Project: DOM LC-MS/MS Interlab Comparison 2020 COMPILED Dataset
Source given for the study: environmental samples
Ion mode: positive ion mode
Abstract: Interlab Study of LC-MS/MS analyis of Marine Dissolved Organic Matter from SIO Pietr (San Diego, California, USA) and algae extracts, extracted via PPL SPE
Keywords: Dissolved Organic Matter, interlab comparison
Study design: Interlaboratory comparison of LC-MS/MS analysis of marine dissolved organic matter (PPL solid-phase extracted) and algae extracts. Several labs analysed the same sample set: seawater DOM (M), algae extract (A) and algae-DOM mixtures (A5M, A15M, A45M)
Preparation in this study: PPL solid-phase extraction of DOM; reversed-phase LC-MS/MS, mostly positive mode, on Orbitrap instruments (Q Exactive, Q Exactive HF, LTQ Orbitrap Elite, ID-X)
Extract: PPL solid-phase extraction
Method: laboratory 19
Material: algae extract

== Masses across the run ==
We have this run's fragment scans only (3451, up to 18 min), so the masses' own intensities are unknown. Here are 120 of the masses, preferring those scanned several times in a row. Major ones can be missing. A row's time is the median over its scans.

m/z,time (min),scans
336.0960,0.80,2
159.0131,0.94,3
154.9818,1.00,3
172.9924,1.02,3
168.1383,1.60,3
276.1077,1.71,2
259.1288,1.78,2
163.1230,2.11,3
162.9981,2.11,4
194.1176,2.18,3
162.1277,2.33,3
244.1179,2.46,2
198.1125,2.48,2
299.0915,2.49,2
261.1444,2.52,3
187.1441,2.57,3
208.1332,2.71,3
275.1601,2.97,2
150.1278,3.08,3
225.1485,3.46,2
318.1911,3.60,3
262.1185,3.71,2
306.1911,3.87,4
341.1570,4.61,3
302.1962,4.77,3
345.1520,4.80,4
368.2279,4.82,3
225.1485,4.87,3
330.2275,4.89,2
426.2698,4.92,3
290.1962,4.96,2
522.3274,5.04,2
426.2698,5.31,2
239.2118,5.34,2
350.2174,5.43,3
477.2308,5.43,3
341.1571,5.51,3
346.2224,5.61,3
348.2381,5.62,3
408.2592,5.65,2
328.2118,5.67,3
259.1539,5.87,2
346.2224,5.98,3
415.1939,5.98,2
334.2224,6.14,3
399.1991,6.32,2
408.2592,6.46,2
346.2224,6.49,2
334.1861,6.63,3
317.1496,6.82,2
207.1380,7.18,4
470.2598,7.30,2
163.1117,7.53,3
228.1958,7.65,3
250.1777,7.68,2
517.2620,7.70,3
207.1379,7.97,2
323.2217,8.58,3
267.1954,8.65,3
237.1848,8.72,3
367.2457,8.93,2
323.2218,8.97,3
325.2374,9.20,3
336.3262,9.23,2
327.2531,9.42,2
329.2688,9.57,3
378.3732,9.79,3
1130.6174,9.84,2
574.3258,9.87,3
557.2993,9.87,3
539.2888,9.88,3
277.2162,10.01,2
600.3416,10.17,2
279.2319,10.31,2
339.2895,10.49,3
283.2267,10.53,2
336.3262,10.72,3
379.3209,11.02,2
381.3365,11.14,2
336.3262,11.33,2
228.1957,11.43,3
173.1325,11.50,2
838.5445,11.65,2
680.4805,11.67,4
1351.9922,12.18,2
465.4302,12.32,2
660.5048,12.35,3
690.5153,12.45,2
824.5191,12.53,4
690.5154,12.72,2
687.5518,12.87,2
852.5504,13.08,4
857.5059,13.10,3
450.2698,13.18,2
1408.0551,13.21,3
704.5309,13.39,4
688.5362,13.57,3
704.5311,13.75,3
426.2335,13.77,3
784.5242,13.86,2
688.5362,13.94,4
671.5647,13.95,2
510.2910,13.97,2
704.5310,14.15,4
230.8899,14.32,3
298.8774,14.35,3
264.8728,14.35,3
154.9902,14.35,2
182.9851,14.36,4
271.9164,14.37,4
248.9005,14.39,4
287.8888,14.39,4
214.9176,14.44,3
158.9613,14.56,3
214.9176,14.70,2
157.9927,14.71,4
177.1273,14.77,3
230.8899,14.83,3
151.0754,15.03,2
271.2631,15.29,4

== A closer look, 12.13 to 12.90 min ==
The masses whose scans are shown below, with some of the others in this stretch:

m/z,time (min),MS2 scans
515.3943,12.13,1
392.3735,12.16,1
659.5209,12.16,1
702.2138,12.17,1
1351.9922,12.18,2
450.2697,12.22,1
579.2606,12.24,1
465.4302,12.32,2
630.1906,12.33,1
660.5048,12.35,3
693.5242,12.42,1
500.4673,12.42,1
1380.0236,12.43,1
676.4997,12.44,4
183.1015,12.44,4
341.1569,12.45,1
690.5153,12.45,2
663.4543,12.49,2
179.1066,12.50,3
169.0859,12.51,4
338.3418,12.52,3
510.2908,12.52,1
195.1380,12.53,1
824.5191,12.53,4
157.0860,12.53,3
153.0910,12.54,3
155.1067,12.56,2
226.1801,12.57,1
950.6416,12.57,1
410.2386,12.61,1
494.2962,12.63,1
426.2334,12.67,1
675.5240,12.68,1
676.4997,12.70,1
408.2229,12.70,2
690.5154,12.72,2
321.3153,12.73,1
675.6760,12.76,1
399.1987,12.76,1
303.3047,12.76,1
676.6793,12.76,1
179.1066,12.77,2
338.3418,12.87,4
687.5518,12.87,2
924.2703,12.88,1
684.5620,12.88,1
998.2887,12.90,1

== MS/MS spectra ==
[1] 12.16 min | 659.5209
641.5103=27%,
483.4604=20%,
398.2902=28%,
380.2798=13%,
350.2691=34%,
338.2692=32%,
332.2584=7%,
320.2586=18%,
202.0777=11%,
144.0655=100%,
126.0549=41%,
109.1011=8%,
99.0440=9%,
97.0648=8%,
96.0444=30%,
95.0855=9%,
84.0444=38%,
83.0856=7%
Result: Ion C36H71N2O8+, likely [M+H]+ of C36H70N2O8; structure open.
Assigned peaks:
- 641.5103 C36H69N2O7+ (H2O lost)
- 398.2902 C22H40NO5+
- 350.2691 C21H36NO3+
- 338.2692 C20H36NO3+
- 332.2584 C21H34NO2+
- 320.2586 C20H34NO2+
- 144.0655 C6H10NO3+
- 126.0549 C6H8NO2+
- 109.1011 C8H13+
- 99.0440 C5H7O2+
- 97.0648 C6H9O+
- 96.0444 C5H6NO+
- 95.0855 C7H11+
- 84.0444 C4H6NO+
- 83.0856 C6H11+

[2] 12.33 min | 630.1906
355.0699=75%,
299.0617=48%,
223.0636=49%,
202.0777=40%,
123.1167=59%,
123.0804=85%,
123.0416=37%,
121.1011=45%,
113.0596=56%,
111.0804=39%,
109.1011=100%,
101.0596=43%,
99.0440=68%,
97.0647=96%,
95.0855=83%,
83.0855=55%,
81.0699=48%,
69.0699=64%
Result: Low-mass fragments fit 113.0596 C6H9O2+, 111.0804 C7H11O+, 109.1011 C8H13+, 101.0596 C5H9O2+, 99.0440 C5H7O2+, 97.0647 C6H9O+, 95.0855 C7H11+, 83.0855 C6H11+, 81.0699 C6H9+, 69.0699 C5H9+.

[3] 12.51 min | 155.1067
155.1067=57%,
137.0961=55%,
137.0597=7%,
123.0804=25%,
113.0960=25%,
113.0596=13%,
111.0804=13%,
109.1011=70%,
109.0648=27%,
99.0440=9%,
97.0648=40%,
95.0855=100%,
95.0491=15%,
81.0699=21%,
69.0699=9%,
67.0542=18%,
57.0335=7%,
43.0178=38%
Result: Ion C9H15O2+, likely [M+H]+ of C9H14O2; structure open.
Assigned peaks:
- 155.1067 C9H15O2+ precursor
- 113.0960 C7H13O+ (C2H2O lost)
- 113.0596 C6H9O2+ (C3H6 lost)
- 111.0804 C7H11O+ (C2H4O lost)
- 109.1011 C8H13+ (CH2O2 lost)
- 109.0648 C7H9O+ (C2H6O lost)
- 99.0440 C5H7O2+ (C4H8 lost)
- 97.0648 C6H9O+ (C3H6O lost)
- 95.0855 C7H11+ (C2H4O2 lost)
- 95.0491 C6H7O+ (C3H8O lost)
- 81.0699 C6H9+ (C3H6O2 lost)
- 69.0699 C5H9+ (C4H6O2 lost)
- 67.0542 C5H7+ (C4H8O2 lost)
- 57.0335 C3H5O+ (C6H10O lost)
- 43.0178 C2H3O+

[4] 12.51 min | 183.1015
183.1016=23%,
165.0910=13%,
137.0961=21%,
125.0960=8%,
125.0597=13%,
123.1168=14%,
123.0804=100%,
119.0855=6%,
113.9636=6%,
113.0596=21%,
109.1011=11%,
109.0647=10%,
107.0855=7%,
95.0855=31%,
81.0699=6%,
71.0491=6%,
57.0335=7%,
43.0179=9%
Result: Ion C10H15O3+, likely [M+H]+ of C10H14O3; structure open.
Assigned peaks:
- 183.1016 C10H15O3+ precursor
- 165.0910 C10H13O2+ (H2O lost)
- 125.0597 C7H9O2+ (C3H6O lost)
- 119.0855 C9H11+ (CH2O2 + H2O lost)
- 113.0596 C6H9O2+ (C4H6O lost)
- 109.1011 C8H13+ (C2H2O3 lost)
- 109.0647 C7H9O+ (C3H6O2 lost)
- 107.0855 C8H11+ (C2H4O3 lost)
- 95.0855 C7H11+ (C3H4O3 lost)
- 81.0699 C6H9+
- 71.0491 C4H7O+
- 57.0335 C3H5O+
- 43.0179 C2H3O+

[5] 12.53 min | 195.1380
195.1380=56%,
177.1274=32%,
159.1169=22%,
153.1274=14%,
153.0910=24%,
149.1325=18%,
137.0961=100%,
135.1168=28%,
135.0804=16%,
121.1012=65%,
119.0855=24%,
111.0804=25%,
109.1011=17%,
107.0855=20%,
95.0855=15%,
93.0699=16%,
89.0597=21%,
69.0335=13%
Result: The ion is C12H19O2+.
Assigned peaks:
- 195.1380 C12H19O2+ precursor
- 177.1274 C12H17O+ (H2O lost)
- 159.1169 C12H15+ (2 H2O lost)
- 153.1274 C10H17O+ (C2H2O lost)
- 153.0910 C9H13O2+ (C3H6 lost)
- 149.1325 C11H17+ (CH2O2 lost)
- 135.1168 C10H15+ (C2H4O2 lost)
- 135.0804 C9H11O+ (C3H8O lost)
- 119.0855 C9H11+ (C3H8O2 lost)
- 111.0804 C7H11O+ (C5H8O lost)
- 109.1011 C8H13+ (C4H6O2 lost)
- 107.0855 C8H11+ (C4H8O2 lost)
- 95.0855 C7H11+
- 93.0699 C7H9+
- 69.0335 C4H5O+

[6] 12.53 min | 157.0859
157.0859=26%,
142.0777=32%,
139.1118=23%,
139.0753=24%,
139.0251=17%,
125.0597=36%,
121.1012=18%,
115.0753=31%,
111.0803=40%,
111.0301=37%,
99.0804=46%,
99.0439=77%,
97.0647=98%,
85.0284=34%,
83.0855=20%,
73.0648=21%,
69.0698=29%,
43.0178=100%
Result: The ion is C8H13O3+.
Assigned peaks:
- 157.0859 C8H13O3+ precursor
- 139.0753 C8H11O2+ (H2O lost)
- 125.0597 C7H9O2+ (CH4O lost)
- 115.0753 C6H11O2+ (C2H2O lost)
- 111.0803 C7H11O+ (CH2O2 lost)
- 99.0804 C6H11O+ (C2H2O2 lost)
- 99.0439 C5H7O2+ (C3H6O lost)
- 97.0647 C6H9O+ (C2H4O2 lost)
- 85.0284 C4H5O2+ (C4H8O lost)
- 83.0855 C6H11+ (C2H2O3 lost)
- 73.0648 C4H9O+ (C4H4O2 lost)
- 69.0698 C5H9+ (C3H4O3 lost)
- 43.0178 C2H3O+

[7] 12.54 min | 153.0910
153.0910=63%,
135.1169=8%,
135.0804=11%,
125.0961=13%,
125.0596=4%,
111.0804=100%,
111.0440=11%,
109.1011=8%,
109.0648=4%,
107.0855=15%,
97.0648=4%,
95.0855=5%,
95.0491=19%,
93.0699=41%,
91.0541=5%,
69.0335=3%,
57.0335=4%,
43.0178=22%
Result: The ion is C9H13O2+.
Assigned peaks:
- 153.0910 C9H13O2+ precursor
- 135.0804 C9H11O+ (H2O lost)
- 125.0596 C7H9O2+ (C2H4 lost)
- 111.0804 C7H11O+ (C2H2O lost)
- 111.0440 C6H7O2+ (C3H6 lost)
- 109.1011 C8H13+ (CO2 lost)
- 109.0648 C7H9O+ (C2H4O lost)
- 107.0855 C8H11+ (CH2O2 lost)
- 97.0648 C6H9O+ (C3H4O lost)
- 95.0855 C7H11+ (C2H2O2 lost)
- 95.0491 C6H7O+ (C3H6O lost)
- 93.0699 C7H9+ (C2H4O2 lost)
- 91.0541 C7H7+ (C2H6O2 lost)
- 57.0335 C3H5O+ (C6H8O lost)
- 43.0178 C2H3O+

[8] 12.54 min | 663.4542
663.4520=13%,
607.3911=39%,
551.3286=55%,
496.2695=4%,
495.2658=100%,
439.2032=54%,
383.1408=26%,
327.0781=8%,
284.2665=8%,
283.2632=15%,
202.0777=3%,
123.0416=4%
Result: Level 3: C42H63O4P | [M+H]+ | Tris(2,4-di-tert-butylphenyl)phosphate or isomer | CC(C)(C)c1ccc(OP(=O)(Oc2ccc(C(C)(C)C)cc2C(C)(C)C)Oc2ccc(C(C)(C)C)cc2C(C)(C)C)c(C(C)(C)C)c1. Compound class: Organic acids and derivatives > Organic phosphoric acids and derivatives.
Assigned peaks:
- 663.4520 C42H64O4P+ precursor
- 607.3911 C38H56O4P+ (C4H8 lost)
- 551.3286 C34H48O4P+
- 495.2658 C30H40O4P+
- 439.2032 C26H32O4P+
- 383.1408 C22H24O4P+

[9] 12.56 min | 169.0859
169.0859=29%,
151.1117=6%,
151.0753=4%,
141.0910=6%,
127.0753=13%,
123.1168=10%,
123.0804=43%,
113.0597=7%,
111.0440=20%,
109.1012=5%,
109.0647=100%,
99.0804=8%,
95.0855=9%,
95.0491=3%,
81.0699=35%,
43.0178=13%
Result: The ion is C9H13O3+.
Assigned peaks:
- 169.0859 C9H13O3+ precursor
- 151.0753 C9H11O2+ (H2O lost)
- 141.0910 C8H13O2+ (CO lost)
- 127.0753 C7H11O2+ (C2H2O lost)
- 113.0597 C6H9O2+ (C3H4O lost)
- 111.0440 C6H7O2+ (C3H6O lost)
- 109.0647 C7H9O+ (C2H4O2 lost)
- 99.0804 C6H11O+ (C3H2O2 lost)
- 95.0855 C7H11+ (C2H2O3 lost)
- 81.0699 C6H9+ (C3H4O3 lost)
- 43.0178 C2H3O+

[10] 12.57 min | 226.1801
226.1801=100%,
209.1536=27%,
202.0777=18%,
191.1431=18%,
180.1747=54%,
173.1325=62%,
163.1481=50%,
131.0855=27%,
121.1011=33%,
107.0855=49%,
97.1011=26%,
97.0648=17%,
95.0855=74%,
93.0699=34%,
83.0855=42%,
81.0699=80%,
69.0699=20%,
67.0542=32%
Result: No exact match. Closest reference: Brassylic acid, O=C(O)CCCCCCCCCCCC(=O)O ([M+H-H2O]+ 227.1642), shifted by -0.9840 (+HN -O). That gives C13H24NO2+. Likely change: O replaced by NH (such as acid to amide). The scaffold is a hypothesis.
Assigned peaks:
- 226.1801 C13H24NO2+ precursor
- 209.1536 C13H21O2+ (NH3 lost)
- 191.1431 C13H19O+ (H2O + NH3 lost)
- 180.1747 C12H22N+ (CH2O2 lost)
- 173.1325 C13H17+ (2 H2O + NH3 lost)
- 163.1481 C12H19+ (CH5NO2 lost)
- 131.0855 C10H11+
- 107.0855 C8H11+
- 97.1011 C7H13+
- 97.0648 C6H9O+
- 95.0855 C7H11+
- 93.0699 C7H9+
- 83.0855 C6H11+
- 81.0699 C6H9+

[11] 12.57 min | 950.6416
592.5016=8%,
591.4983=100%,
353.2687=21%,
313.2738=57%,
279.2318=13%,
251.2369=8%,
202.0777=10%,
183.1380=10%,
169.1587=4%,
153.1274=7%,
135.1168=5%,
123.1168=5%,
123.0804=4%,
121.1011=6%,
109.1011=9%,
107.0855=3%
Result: Low-mass fragments fit 153.1274 C10H17O+, 109.1011 C8H13+.

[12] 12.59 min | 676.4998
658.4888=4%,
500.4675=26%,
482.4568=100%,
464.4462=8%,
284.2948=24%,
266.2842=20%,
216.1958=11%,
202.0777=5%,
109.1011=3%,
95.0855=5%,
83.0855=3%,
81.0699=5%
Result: Ion C36H70NO10+, likely [M+H]+ of C36H69NO10; structure open.
Ranked candidates for C36H69NO10 [M+H]+:
- 0.19 CCCCCCCCCCCCCCCC(O)C(COC1OC(C(=O)O)C(O)C(O)C1O)NC(=O)C(O)CCCCCCCCCC (in silico)
- 0.81 not listed
Assigned peaks:
- 500.4675 C30H62NO4+
- 482.4568 C30H60NO3+
- 464.4462 C30H58NO2+
- 284.2948 C18H38NO+
- 266.2842 C18H36N+
- 216.1958 C12H26NO2+
- 95.0855 C7H11+
- 81.0699 C6H9+

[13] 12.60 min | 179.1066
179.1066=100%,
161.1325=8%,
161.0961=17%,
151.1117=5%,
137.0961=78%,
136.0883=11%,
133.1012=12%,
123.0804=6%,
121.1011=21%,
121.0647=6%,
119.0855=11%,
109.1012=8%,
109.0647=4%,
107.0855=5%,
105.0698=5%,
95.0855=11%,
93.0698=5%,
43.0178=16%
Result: The ion is C11H15O2+. Class: Organooxygen compounds.
Assigned peaks:
- 179.1066 C11H15O2+ precursor
- 161.0961 C11H13O+ (H2O lost)
- 151.1117 C10H15O+ (CO lost)
- 136.0883 C9H12O+•
- 133.1012 C10H13+ (CH2O2 lost)
- 121.0647 C8H9O+ (C3H6O lost)
- 119.0855 C9H11+ (C2H4O2 lost)
- 109.1012 C8H13+ (C3H2O2 lost)
- 109.0647 C7H9O+ (C4H6O lost)
- 107.0855 C8H11+ (C3H4O2 lost)
- 105.0698 C8H9+ (C3H6O2 lost)
- 95.0855 C7H11+ (C4H4O2 lost)
- 93.0698 C7H9+ (C4H6O2 lost)
- 43.0178 C2H3O+

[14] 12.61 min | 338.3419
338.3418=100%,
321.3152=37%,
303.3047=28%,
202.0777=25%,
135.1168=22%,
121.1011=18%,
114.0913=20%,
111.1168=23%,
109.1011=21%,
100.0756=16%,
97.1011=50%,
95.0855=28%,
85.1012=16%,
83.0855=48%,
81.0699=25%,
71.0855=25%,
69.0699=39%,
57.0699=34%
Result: Lipid FA 22:1 amide (C22H43NO, [M+H]+), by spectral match. (fatty acid amide).
Assigned peaks:
- 338.3418 C22H44NO+ precursor
- 321.3152 C22H41O+ (NH3 lost)
- 303.3047 C22H39+ (H2O + NH3 lost)
- 135.1168 C10H15+
- 114.0913 C6H12NO+
- 111.1168 C8H15+
- 109.1011 C8H13+
- 100.0756 C5H10NO+
- 97.1011 C7H13+
- 95.0855 C7H11+
- 85.1012 C6H13+
- 83.0855 C6H11+
- 81.0699 C6H9+
- 71.0855 C5H11+
- 69.0699 C5H9+
- 57.0699 C4H9+

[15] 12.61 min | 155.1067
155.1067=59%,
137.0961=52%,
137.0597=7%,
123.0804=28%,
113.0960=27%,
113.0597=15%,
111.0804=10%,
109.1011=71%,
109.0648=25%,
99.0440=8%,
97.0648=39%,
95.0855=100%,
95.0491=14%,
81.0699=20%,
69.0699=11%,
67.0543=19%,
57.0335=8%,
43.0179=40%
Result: Ion C9H15O2+, likely [M+H]+ of C9H14O2; structure open.
Assigned peaks:
- 155.1067 C9H15O2+ precursor
- 113.0960 C7H13O+ (C2H2O lost)
- 113.0597 C6H9O2+ (C3H6 lost)
- 111.0804 C7H11O+ (C2H4O lost)
- 109.1011 C8H13+ (CH2O2 lost)
- 109.0648 C7H9O+ (C2H6O lost)
- 99.0440 C5H7O2+ (C4H8 lost)
- 97.0648 C6H9O+ (C3H6O lost)
- 95.0855 C7H11+ (C2H4O2 lost)
- 95.0491 C6H7O+ (C3H8O lost)
- 81.0699 C6H9+ (C3H6O2 lost)
- 69.0699 C5H9+ (C4H6O2 lost)
- 67.0543 C5H7+ (C4H8O2 lost)
- 57.0335 C3H5O+ (C6H10O lost)
- 43.0179 C2H3O+

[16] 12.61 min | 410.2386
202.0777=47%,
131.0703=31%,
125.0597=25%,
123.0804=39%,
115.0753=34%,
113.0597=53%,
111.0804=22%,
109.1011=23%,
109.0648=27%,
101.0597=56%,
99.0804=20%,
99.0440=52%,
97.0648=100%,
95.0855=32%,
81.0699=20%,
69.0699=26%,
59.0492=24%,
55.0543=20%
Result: Ion C18H36NO9+, likely [M+NH4]+ of C18H32O9; structure open.
Assigned peaks:
- 131.0703 C6H11O3+
- 125.0597 C7H9O2+
- 115.0753 C6H11O2+
- 113.0597 C6H9O2+
- 111.0804 C7H11O+
- 109.1011 C8H13+
- 109.0648 C7H9O+
- 101.0597 C5H9O2+
- 99.0804 C6H11O+
- 99.0440 C5H7O2+
- 97.0648 C6H9O+
- 95.0855 C7H11+
- 81.0699 C6H9+
- 69.0699 C5H9+
- 59.0492 C3H7O+
- 55.0543 C4H7+

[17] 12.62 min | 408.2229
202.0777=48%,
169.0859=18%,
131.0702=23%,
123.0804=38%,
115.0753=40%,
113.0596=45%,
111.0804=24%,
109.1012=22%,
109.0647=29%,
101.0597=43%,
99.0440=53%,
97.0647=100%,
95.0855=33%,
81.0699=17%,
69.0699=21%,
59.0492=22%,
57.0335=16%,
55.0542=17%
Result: Ion C18H34NO9+, likely [M+NH4]+ of C18H30O9; structure open.
Assigned peaks:
- 169.0859 C9H13O3+
- 131.0702 C6H11O3+
- 115.0753 C6H11O2+
- 113.0596 C6H9O2+
- 111.0804 C7H11O+
- 109.1012 C8H13+
- 109.0647 C7H9O+
- 101.0597 C5H9O2+
- 99.0440 C5H7O2+
- 97.0647 C6H9O+
- 95.0855 C7H11+
- 81.0699 C6H9+
- 69.0699 C5H9+
- 59.0492 C3H7O+
- 57.0335 C3H5O+
- 55.0542 C4H7+

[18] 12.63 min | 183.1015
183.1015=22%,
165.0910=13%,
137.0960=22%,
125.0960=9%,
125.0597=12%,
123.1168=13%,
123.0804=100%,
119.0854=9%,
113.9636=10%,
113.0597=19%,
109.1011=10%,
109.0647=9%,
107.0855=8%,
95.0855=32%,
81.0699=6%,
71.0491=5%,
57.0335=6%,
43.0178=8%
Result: Ion C10H15O3+, likely [M+H]+ of C10H14O3; structure open.
Assigned peaks:
- 183.1015 C10H15O3+ precursor
- 165.0910 C10H13O2+ (H2O lost)
- 125.0597 C7H9O2+ (C3H6O lost)
- 119.0854 C9H11+ (CH2O2 + H2O lost)
- 113.0597 C6H9O2+ (C4H6O lost)
- 109.1011 C8H13+ (C2H2O3 lost)
- 109.0647 C7H9O+ (C3H6O2 lost)
- 107.0855 C8H11+ (C2H4O3 lost)
- 95.0855 C7H11+ (C3H4O3 lost)
- 81.0699 C6H9+
- 71.0491 C4H7O+
- 57.0335 C3H5O+
- 43.0178 C2H3O+

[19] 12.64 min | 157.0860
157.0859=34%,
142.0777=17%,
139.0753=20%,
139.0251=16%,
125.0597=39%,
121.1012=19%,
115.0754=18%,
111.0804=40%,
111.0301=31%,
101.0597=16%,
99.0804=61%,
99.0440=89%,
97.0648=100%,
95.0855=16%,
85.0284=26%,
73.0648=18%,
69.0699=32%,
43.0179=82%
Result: The ion is C8H13O3+.
Assigned peaks:
- 157.0859 C8H13O3+ precursor
- 139.0753 C8H11O2+ (H2O lost)
- 125.0597 C7H9O2+ (CH4O lost)
- 115.0754 C6H11O2+ (C2H2O lost)
- 111.0804 C7H11O+ (CH2O2 lost)
- 101.0597 C5H9O2+ (C3H4O lost)
- 99.0804 C6H11O+ (C2H2O2 lost)
- 99.0440 C5H7O2+ (C3H6O lost)
- 97.0648 C6H9O+ (C2H4O2 lost)
- 95.0855 C7H11+ (CH2O3 lost)
- 85.0284 C4H5O2+ (C4H8O lost)
- 73.0648 C4H9O+ (C4H4O2 lost)
- 69.0699 C5H9+ (C3H4O3 lost)
- 43.0179 C2H3O+

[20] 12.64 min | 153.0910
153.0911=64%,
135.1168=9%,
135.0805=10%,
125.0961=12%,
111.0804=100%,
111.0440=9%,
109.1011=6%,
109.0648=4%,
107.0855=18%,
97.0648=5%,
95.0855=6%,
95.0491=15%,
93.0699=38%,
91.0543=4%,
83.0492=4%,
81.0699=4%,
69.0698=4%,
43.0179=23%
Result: The ion is C9H13O2+.
Assigned peaks:
- 153.0911 C9H13O2+ precursor
- 135.0805 C9H11O+ (H2O lost)
- 111.0804 C7H11O+ (C2H2O lost)
- 111.0440 C6H7O2+ (C3H6 lost)
- 109.1011 C8H13+ (CO2 lost)
- 107.0855 C8H11+ (CH2O2 lost)
- 97.0648 C6H9O+ (C3H4O lost)
- 95.0855 C7H11+ (C2H2O2 lost)
- 95.0491 C6H7O+ (C3H6O lost)
- 93.0699 C7H9+ (C2H4O2 lost)
- 91.0543 C7H7+ (C2H6O2 lost)
- 83.0492 C5H7O+ (C4H6O lost)
- 69.0698 C5H9+ (C4H4O2 lost)
- 43.0179 C2H3O+

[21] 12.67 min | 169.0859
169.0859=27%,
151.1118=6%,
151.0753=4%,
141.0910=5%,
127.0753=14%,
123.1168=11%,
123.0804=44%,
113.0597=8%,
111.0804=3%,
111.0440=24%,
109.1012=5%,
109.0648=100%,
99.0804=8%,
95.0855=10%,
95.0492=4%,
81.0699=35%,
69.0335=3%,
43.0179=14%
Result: The ion is C9H13O3+.
Assigned peaks:
- 169.0859 C9H13O3+ precursor
- 151.0753 C9H11O2+ (H2O lost)
- 141.0910 C8H13O2+ (CO lost)
- 127.0753 C7H11O2+ (C2H2O lost)
- 113.0597 C6H9O2+ (C3H4O lost)
- 111.0440 C6H7O2+ (C3H6O lost)
- 109.0648 C7H9O+ (C2H4O2 lost)
- 99.0804 C6H11O+ (C3H2O2 lost)
- 95.0855 C7H11+ (C2H2O3 lost)
- 81.0699 C6H9+ (C3H4O3 lost)
- 43.0179 C2H3O+

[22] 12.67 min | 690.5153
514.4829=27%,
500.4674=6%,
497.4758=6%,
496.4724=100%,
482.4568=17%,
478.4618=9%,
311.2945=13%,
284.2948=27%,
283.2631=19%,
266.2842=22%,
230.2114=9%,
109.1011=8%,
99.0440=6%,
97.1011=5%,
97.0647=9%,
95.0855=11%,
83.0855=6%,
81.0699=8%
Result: Ion C37H72NO10+, likely [M+H]+ of C37H71NO10; structure open.
Ranked candidates for C37H71NO10 [M+H]+:
- 0.20 CCCCCCCCCCCCCCCC(O)C(COC1OC(C(=O)O)C(O)C(O)C1O)NC(=O)C(O)CCCCCCCCCCC (in silico)
- 0.80 not listed
Assigned peaks:
- 514.4829 C31H64NO4+
- 500.4674 C30H62NO4+
- 496.4724 C31H62NO3+
- 482.4568 C30H60NO3+
- 478.4618 C31H60NO2+
- 311.2945 C20H39O2+
- 284.2948 C18H38NO+
- 283.2631 C18H35O2+
- 266.2842 C18H36N+
- 230.2114 C13H28NO2+
- 109.1011 C8H13+
- 99.0440 C5H7O2+
- 97.1011 C7H13+
- 97.0647 C6H9O+
- 95.0855 C7H11+
- 83.0855 C6H11+
- 81.0699 C6H9+

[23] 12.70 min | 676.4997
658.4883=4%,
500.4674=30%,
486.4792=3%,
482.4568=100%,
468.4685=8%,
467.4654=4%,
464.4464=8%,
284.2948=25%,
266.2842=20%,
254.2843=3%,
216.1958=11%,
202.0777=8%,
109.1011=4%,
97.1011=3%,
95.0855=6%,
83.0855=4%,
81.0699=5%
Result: Ion C36H70NO10+, likely [M+H]+ of C36H69NO10; structure open.
Ranked candidates for C36H69NO10 [M+H]+:
- 0.19 CCCCCCCCCCCCCCCC(O)C(COC1OC(C(=O)O)C(O)C(O)C1O)NC(=O)C(O)CCCCCCCCCC (in silico)
- 0.81 not listed
Assigned peaks:
- 500.4674 C30H62NO4+
- 482.4568 C30H60NO3+
- 464.4464 C30H58NO2+
- 284.2948 C18H38NO+
- 266.2842 C18H36N+
- 216.1958 C12H26NO2+
- 109.1011 C8H13+
- 95.0855 C7H11+
- 81.0699 C6H9+

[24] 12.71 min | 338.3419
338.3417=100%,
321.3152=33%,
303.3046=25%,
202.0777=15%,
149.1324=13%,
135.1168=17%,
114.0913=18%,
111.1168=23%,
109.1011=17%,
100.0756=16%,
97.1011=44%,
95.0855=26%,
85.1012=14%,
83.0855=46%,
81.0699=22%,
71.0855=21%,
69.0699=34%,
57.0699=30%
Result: C22H43NO, seen as [M+H]+: FA 22:1 amide. (fatty acid amide).
Assigned peaks:
- 338.3417 C22H44NO+ precursor
- 321.3152 C22H41O+ (NH3 lost)
- 303.3046 C22H39+ (H2O + NH3 lost)
- 149.1324 C11H17+
- 135.1168 C10H15+
- 114.0913 C6H12NO+
- 111.1168 C8H15+
- 109.1011 C8H13+
- 100.0756 C5H10NO+
- 97.1011 C7H13+
- 95.0855 C7H11+
- 85.1012 C6H13+
- 83.0855 C6H11+
- 81.0699 C6H9+
- 71.0855 C5H11+
- 69.0699 C5H9+
- 57.0699 C4H9+

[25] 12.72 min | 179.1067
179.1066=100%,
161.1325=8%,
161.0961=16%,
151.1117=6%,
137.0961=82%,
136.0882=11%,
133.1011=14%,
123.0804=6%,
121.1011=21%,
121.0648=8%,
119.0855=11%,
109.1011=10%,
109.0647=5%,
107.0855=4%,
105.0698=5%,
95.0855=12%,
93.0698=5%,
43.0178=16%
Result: Ion C11H15O2+, likely [M+H]+ of C11H14O2; structure open. Class: Organooxygen compounds.
Ranked candidates for C11H14O2 [M+H]+:
- 0.16 3-acetyl-2,4,4-trimethylcyclohexa-2,5-dien-1-one, CC(=O)C1=C(C)C(=O)C=CC1(C)C
- 0.10 2,6-dimethyl-6-(2-oxopropyl)cyclohexa-2,4-dien-1-one, CC(=O)CC1(C)C=CC=C(C)C1=O
- 0.07 5-acetyl-4,6,6-trimethylcyclohexa-2,4-dien-1-one, CC(=O)C1=C(C)C=CC(=O)C1(C)C
- 0.67 not listed
Assigned peaks:
- 179.1066 C11H15O2+ precursor
- 161.0961 C11H13O+ (H2O lost)
- 151.1117 C10H15O+ (CO lost)
- 136.0882 C9H12O+•
- 133.1011 C10H13+ (CH2O2 lost)
- 121.0648 C8H9O+ (C3H6O lost)
- 119.0855 C9H11+ (C2H4O2 lost)
- 109.1011 C8H13+ (C3H2O2 lost)
- 109.0647 C7H9O+ (C4H6O lost)
- 107.0855 C8H11+ (C3H4O2 lost)
- 105.0698 C8H9+ (C3H6O2 lost)
- 95.0855 C7H11+ (C4H4O2 lost)
- 93.0698 C7H9+ (C4H6O2 lost)
- 43.0178 C2H3O+

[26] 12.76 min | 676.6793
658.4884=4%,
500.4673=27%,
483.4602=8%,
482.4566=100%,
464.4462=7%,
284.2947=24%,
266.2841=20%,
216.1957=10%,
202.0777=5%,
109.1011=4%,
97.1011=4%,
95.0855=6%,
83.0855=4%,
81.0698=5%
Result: Tentative composition C44H87N2O2+. What was isolated is the M+1 isotope of that ion.

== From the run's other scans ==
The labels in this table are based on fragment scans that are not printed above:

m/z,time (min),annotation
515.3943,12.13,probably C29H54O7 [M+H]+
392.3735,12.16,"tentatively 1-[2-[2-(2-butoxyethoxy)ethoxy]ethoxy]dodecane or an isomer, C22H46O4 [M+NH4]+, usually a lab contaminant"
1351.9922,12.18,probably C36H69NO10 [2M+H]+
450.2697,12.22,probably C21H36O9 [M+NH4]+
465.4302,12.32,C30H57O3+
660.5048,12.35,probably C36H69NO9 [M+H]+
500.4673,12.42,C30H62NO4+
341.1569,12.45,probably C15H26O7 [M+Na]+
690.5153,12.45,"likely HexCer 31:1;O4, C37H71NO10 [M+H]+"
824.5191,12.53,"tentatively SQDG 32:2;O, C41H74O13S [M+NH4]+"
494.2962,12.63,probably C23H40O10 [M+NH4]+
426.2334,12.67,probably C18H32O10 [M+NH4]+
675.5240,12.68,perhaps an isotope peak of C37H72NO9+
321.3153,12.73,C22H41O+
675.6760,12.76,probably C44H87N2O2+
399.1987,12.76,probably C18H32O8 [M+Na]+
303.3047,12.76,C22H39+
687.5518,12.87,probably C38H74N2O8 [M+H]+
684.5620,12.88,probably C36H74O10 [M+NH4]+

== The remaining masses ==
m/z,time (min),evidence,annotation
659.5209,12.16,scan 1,probably C36H70N2O8 [M+H]+
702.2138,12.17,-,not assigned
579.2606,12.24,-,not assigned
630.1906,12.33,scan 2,not assigned
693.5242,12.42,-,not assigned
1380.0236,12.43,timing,probably [2M+H]+ of the molecule that gives 690.5153 (likely HexCer 31:1;O4)
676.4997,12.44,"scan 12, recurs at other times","probably C36H69NO10 [M+H]+ (perhaps background, or a peak's tail)"
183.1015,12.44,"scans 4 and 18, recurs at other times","probably C10H14O3 [M+H]+ (perhaps background, or a peak's tail)"
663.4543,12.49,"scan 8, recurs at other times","tentatively Tris(2,4-di-tert-butylphenyl)phosphate or an isomer, C42H63O4P [M+H]+, usually a lab contaminant (perhaps background, or a peak's tail)"
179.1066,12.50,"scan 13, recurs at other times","C11H15O2+ (perhaps background, or a peak's tail)"
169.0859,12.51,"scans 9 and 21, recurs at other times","C9H13O3+ (perhaps background, or a peak's tail)"
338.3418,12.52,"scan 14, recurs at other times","putatively FA 22:1 amide, C22H43NO [M+H]+, usually a lab contaminant (perhaps background, or a peak's tail)"
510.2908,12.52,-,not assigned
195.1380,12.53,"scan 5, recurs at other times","C12H19O2+ (perhaps background, or a peak's tail)"
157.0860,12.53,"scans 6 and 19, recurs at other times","C8H13O3+ (perhaps background, or a peak's tail)"
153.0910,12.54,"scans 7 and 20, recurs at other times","C9H13O2+ (perhaps background, or a peak's tail)"
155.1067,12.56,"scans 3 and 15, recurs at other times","probably C9H14O2 [M+H]+ (perhaps background, or a peak's tail)"
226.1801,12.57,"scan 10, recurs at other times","C13H24NO2+ (perhaps background, or a peak's tail)"
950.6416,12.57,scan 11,not assigned
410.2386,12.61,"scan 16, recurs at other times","probably C18H32O9 [M+NH4]+ (perhaps background, or a peak's tail)"
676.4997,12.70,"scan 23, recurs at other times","probably C36H69NO10 [M+H]+ (perhaps background, or a peak's tail)"
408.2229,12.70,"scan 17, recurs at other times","probably C18H30O9 [M+NH4]+ (perhaps background, or a peak's tail)"
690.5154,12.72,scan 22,probably C37H71NO10 [M+H]+
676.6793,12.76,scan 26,perhaps an isotope peak of C44H87N2O2+
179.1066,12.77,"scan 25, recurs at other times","probably C11H14O2 [M+H]+ (perhaps background, or a peak's tail)"
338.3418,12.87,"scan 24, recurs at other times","putatively FA 22:1 amide, C22H43NO [M+H]+, usually a lab contaminant (perhaps background, or a peak's tail)"
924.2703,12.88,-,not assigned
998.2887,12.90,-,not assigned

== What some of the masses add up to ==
- At 12.45 min, 2 masses probably come from one molecule, likely HexCer 31:1;O4 (C37H71NO10): 690.5153 [M+H]+ and 1380.0236 [2M+H]+.